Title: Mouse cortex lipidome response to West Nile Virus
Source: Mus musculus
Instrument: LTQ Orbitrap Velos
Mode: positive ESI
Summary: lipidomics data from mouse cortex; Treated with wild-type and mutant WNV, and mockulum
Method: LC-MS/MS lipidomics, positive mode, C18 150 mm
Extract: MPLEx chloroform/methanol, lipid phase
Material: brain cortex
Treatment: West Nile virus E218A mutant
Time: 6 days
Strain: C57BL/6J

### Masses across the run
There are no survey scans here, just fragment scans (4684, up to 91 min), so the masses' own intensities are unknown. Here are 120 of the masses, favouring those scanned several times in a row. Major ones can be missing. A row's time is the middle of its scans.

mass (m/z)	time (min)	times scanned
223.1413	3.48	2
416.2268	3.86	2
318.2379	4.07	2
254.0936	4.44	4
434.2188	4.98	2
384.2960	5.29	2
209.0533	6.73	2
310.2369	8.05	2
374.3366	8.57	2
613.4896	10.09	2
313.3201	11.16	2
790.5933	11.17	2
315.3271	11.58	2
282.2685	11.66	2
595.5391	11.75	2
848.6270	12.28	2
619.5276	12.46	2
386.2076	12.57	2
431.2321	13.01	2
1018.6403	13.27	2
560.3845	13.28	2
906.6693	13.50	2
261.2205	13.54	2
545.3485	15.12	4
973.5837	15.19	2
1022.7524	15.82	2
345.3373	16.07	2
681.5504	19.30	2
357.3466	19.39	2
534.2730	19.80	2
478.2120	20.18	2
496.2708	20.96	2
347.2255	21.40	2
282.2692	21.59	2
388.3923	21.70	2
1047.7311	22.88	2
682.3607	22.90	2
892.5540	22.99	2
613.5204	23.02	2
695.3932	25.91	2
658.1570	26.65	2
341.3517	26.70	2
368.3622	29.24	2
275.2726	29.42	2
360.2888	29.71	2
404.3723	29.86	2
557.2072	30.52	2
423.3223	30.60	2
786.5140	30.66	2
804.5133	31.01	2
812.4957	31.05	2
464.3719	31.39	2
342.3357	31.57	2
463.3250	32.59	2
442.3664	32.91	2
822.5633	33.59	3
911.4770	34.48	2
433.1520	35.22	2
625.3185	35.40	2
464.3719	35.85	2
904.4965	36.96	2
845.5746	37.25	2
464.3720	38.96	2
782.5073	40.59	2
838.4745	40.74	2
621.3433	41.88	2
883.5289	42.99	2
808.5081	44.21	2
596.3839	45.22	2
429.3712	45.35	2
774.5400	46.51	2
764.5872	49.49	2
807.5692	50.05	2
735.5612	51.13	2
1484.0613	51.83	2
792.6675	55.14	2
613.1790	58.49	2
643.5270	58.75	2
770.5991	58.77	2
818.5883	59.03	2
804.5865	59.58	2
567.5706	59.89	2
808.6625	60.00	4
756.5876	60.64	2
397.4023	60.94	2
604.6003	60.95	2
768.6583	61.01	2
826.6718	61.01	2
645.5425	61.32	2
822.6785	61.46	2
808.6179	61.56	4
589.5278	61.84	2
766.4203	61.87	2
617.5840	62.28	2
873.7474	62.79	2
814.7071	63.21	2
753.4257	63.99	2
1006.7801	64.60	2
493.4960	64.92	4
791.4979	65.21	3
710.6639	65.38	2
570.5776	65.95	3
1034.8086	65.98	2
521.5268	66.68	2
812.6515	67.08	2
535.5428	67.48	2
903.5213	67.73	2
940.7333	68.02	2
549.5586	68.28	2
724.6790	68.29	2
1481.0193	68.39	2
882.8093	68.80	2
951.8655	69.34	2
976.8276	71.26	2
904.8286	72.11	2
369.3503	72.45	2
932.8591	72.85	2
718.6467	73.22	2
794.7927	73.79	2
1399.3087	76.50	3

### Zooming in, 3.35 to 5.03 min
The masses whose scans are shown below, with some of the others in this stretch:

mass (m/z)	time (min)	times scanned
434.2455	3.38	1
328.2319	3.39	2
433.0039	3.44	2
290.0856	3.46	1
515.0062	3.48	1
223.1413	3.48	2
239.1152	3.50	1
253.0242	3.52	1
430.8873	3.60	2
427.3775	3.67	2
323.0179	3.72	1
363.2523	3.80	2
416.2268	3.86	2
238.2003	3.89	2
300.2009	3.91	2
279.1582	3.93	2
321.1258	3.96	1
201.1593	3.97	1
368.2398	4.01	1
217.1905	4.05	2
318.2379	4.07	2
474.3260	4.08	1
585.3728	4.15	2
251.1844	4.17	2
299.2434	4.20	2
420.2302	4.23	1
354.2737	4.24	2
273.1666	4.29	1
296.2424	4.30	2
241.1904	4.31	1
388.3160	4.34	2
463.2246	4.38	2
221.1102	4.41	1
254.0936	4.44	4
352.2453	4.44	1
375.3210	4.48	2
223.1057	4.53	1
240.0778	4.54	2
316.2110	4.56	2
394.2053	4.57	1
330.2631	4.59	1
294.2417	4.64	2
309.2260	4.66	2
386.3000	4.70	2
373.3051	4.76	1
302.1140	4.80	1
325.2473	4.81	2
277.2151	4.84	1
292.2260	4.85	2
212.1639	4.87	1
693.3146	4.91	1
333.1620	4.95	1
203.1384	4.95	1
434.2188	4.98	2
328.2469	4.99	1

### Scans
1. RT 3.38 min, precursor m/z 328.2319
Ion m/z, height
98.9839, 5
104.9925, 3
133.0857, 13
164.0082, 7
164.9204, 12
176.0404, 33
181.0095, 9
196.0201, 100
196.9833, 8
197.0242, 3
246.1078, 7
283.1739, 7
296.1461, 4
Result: Best ion formula, uncertain: C14H34NO7+. This scan alone may not settle the call. Much of the strong signal is not assigned to this ion.

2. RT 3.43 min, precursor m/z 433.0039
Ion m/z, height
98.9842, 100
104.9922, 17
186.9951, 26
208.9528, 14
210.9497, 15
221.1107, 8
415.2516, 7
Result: Likely inorganic or metal-containing ion. This scan alone may not settle the call. Confidence 0.78.

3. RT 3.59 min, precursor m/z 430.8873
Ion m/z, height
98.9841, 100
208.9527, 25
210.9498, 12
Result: Likely inorganic or metal-containing ion. Confidence 0.80.

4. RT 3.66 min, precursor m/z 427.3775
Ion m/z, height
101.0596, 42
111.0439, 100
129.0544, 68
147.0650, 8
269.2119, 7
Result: C26H51O4+; most likely C26H50O4 as [M+H]+. No structure assigned. Confidence 0.99. Likely class: Fatty Acyls.
Chance of each structure for C26H50O4 [M+H]+: bis(8-methylnonyl) hexanedioate, CC(C)CCCCCCCOC(=O)CCCCC(=O)OCCCCCCCC(C)C, p=21%; didecyl hexanedioate, CCCCCCCCCCOC(=O)CCCCC(=O)OCCCCCCCCCC, p=8%; bis(5-methyl-2-propan-2-ylhexyl) hexanedioate, CC(C)CCC(COC(=O)CCCCC(=O)OCC(CCC(C)C)C(C)C)C(C)C, p=3%; other, p=68%

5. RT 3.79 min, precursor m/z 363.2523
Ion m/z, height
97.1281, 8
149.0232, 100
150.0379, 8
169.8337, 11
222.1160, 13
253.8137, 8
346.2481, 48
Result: Tentatively Diheptyl phthalate, CCCCCCCOC(=O)c1ccccc1C(=O)OCCCCCCC or a related isomer (C22H34O4, [M+H]+). Confidence 0.66. Likely class: Benzene and substituted derivatives.
Chance of each structure for C22H34O4 [M+H]+: Diheptyl phthalate, CCCCCCCOC(=O)c1ccccc1C(=O)OCCCCCCC, p=18%; Diisoheptyl phthalate, CC(C)CCCCOC(=O)c1ccccc1C(=O)OCCCCC(C)C, p=5%; other, p=77%

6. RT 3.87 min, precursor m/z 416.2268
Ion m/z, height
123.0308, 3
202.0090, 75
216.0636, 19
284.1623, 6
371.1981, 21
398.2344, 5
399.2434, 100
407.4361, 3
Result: The ion is C20H34NO8+. This scan alone may not settle the call. Much of the strong signal is not assigned to this ion.

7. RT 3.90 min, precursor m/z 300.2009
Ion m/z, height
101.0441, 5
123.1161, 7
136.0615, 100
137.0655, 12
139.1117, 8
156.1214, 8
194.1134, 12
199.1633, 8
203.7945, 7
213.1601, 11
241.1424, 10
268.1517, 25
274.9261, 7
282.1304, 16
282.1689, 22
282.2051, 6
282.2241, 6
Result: Small ions: 139.1117 C9H15O+. No confident formula. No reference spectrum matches.

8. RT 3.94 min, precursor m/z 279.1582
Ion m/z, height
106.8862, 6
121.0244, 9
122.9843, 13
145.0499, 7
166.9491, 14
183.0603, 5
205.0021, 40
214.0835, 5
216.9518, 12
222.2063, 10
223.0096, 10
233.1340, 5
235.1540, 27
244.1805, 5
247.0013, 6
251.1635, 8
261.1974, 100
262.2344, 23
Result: Best ion formula, uncertain: C16H23O4+. This scan alone may not settle the call. Much of the strong signal is not assigned to this ion.

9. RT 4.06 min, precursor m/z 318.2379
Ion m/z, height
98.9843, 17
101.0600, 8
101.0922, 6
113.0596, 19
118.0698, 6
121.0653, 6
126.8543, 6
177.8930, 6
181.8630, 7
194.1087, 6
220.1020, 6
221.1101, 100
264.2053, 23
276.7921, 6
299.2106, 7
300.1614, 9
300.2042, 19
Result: Small ions: 113.0596 C6H9O2+, 101.0600 C5H9O2+. No confident formula. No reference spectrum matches.

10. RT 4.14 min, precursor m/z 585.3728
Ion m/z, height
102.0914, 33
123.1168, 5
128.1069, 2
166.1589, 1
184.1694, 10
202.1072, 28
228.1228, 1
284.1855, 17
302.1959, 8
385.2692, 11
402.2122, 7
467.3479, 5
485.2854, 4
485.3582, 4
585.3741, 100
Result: C30H53N2O9+; most likely C30H52N2O9 as [M+H]+. No structure assigned. Confidence 0.72.

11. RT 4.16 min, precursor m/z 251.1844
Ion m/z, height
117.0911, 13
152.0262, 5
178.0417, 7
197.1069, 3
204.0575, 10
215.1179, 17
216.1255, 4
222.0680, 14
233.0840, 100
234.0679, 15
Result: C12H27O5+; most likely C12H26O5 as [M+H]+. No structure assigned.

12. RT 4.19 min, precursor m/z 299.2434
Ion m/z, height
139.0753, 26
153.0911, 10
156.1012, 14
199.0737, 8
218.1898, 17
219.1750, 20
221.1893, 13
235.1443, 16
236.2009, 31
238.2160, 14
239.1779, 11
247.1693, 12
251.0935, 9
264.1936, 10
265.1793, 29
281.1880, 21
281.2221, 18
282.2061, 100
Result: Tentative formulas, best first: C15H31N4O2+, score 0.21. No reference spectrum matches.

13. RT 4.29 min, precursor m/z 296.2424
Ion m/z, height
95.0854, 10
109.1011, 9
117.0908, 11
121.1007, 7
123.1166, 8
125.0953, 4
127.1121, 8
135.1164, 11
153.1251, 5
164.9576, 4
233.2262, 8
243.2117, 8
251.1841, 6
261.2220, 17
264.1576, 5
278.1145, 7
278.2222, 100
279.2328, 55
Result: Small ions: 123.1166 C9H15+, 109.1011 C8H13+, 95.0854 C7H11+. No confident formula. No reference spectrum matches.

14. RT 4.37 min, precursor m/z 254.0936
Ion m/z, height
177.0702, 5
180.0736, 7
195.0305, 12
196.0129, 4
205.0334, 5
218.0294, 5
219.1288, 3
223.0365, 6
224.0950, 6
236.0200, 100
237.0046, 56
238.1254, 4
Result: The ion is C13H17ClNO2+. This scan alone may not settle the call. Much of the strong signal is not assigned to this ion.

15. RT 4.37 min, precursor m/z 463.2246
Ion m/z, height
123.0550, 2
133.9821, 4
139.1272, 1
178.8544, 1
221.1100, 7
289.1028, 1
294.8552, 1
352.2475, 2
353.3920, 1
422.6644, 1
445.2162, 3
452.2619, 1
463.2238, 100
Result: Precursor loses H2O to 445.2162. Tentative formulas, best first: C24H35N2O5S+, score 0.29. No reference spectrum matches.

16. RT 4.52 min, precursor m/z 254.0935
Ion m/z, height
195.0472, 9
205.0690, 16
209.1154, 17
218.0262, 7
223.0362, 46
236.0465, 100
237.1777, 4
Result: The ion is C13H17ClNO2+. This scan alone may not settle the call. Much of the strong signal is not assigned to this ion.

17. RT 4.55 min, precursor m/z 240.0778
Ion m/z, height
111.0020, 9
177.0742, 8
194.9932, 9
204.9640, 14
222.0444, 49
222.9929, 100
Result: The ion is C12H15ClNO2+. This scan alone may not settle the call. Much of the strong signal is not assigned to this ion.

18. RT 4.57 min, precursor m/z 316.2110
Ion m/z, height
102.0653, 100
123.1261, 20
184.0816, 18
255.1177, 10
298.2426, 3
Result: Best ion formula, uncertain: C16H30NO5+. This scan alone may not settle the call. Much of the strong signal is not assigned to this ion.

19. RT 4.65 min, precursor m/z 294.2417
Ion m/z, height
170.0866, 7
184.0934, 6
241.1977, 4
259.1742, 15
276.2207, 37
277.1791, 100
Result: The ion is C18H32NO2+. This scan alone may not settle the call. Much of the strong signal is not assigned to this ion.

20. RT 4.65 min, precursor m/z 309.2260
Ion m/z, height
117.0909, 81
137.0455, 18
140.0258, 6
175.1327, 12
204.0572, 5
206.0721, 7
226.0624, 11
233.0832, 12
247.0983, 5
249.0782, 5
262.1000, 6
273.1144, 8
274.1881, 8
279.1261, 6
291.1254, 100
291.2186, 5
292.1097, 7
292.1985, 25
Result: Best ion formula, uncertain: C15H33O6+.

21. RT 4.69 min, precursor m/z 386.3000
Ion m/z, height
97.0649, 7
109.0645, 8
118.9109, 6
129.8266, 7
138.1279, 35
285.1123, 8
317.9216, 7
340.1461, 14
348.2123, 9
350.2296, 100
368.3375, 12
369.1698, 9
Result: Small ions: 138.1279 C9H16N+, 97.0649 C6H9O+. No confident formula. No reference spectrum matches.

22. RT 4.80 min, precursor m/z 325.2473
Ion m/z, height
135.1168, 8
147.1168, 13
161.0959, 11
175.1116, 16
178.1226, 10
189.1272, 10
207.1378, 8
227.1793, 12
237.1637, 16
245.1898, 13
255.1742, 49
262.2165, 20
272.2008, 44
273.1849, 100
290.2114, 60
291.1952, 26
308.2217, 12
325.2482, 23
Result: Precursor loses NH3 to 308.2217, H2O + NH3 to 290.2114. Best ion formula, uncertain: C18H33N2O3+. This spectrum alone may not be enough to confirm it. Confidence 0.67.

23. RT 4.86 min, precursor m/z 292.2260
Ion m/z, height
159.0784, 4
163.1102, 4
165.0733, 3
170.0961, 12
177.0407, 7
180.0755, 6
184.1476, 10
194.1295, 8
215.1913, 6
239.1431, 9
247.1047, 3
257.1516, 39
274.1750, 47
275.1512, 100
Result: Best ion formula, uncertain: C18H30NO2+. Much of the strong signal is not assigned to this ion.

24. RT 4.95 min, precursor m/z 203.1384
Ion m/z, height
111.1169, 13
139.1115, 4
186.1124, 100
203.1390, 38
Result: Best ion formula, uncertain: C9H19N2O3+. Confidence 0.83.

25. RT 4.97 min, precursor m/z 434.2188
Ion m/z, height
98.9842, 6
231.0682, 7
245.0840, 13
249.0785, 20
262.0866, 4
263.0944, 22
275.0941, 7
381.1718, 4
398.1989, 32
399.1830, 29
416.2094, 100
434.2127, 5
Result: Precursor loses H2O to 416.2094, H2O + NH3 to 399.1830, 2 H2O to 398.1989. Tentative formulas, best first: C23H33ClN3O3+, score 0.34; C22H33N3O4P+, score 0.09. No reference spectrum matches.

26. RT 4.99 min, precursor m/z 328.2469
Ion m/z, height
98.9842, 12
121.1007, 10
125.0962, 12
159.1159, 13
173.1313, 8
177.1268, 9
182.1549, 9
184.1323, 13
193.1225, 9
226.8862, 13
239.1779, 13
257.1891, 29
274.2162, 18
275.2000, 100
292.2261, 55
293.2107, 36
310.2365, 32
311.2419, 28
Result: The ion is C18H34NO4+. Confidence 1.00.

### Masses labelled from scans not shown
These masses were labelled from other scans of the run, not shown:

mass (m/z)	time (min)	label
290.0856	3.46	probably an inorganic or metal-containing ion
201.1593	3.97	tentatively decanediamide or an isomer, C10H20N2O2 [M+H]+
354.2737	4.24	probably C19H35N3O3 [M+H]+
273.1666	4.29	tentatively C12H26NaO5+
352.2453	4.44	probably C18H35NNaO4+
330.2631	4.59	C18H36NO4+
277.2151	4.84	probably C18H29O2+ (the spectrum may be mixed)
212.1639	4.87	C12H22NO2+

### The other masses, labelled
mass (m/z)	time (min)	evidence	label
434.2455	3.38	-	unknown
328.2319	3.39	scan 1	tentatively C14H34NO7+ (the spectrum may be mixed)
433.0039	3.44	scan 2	probably an inorganic or metal-containing ion
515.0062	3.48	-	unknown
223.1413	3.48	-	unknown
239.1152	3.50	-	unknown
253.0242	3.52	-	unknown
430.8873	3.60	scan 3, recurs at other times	probably an inorganic or metal-containing ion (perhaps background, or a peak's tail)
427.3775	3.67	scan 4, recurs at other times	probably C26H50O4 [M+H]+ (perhaps background, or a peak's tail)
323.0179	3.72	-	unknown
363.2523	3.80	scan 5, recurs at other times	tentatively Diheptyl phthalate or an isomer, C22H34O4 [M+H]+, usually a lab contaminant (perhaps background, or a peak's tail)
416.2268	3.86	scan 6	probably C20H34NO8+ (the spectrum may be mixed)
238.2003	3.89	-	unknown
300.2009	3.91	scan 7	unknown
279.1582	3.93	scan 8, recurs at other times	tentatively C16H23O4+ (the spectrum may be mixed) (perhaps background, or a peak's tail)
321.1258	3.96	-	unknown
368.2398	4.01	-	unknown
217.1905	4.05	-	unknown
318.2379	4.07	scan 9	unknown
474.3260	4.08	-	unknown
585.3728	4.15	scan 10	probably C30H52N2O9 [M+H]+
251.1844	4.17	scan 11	probably C12H26O5 [M+H]+
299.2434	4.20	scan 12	unknown
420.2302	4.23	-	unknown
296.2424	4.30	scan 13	unknown
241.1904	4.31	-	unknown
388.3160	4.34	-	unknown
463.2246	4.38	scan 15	unknown
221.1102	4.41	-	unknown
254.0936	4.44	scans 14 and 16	probably C13H17ClNO2+ (the spectrum may be mixed)
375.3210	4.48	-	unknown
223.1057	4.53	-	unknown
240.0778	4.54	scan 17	probably C12H15ClNO2+ (the spectrum may be mixed)
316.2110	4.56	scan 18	tentatively C16H30NO5+ (the spectrum may be mixed)
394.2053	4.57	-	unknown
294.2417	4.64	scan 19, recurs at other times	probably C18H32NO2+ (the spectrum may be mixed) (perhaps background, or a peak's tail)
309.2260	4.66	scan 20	tentatively C15H33O6+
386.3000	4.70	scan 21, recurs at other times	unknown (perhaps background, or a peak's tail)
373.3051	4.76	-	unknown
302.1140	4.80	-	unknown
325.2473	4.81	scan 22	tentatively C18H33N2O3+
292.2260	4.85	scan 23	tentatively C18H30NO2+ (the spectrum may be mixed)
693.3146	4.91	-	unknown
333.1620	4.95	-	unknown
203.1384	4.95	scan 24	tentatively C9H19N2O3+
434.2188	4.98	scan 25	unknown
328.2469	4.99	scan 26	C18H34NO4+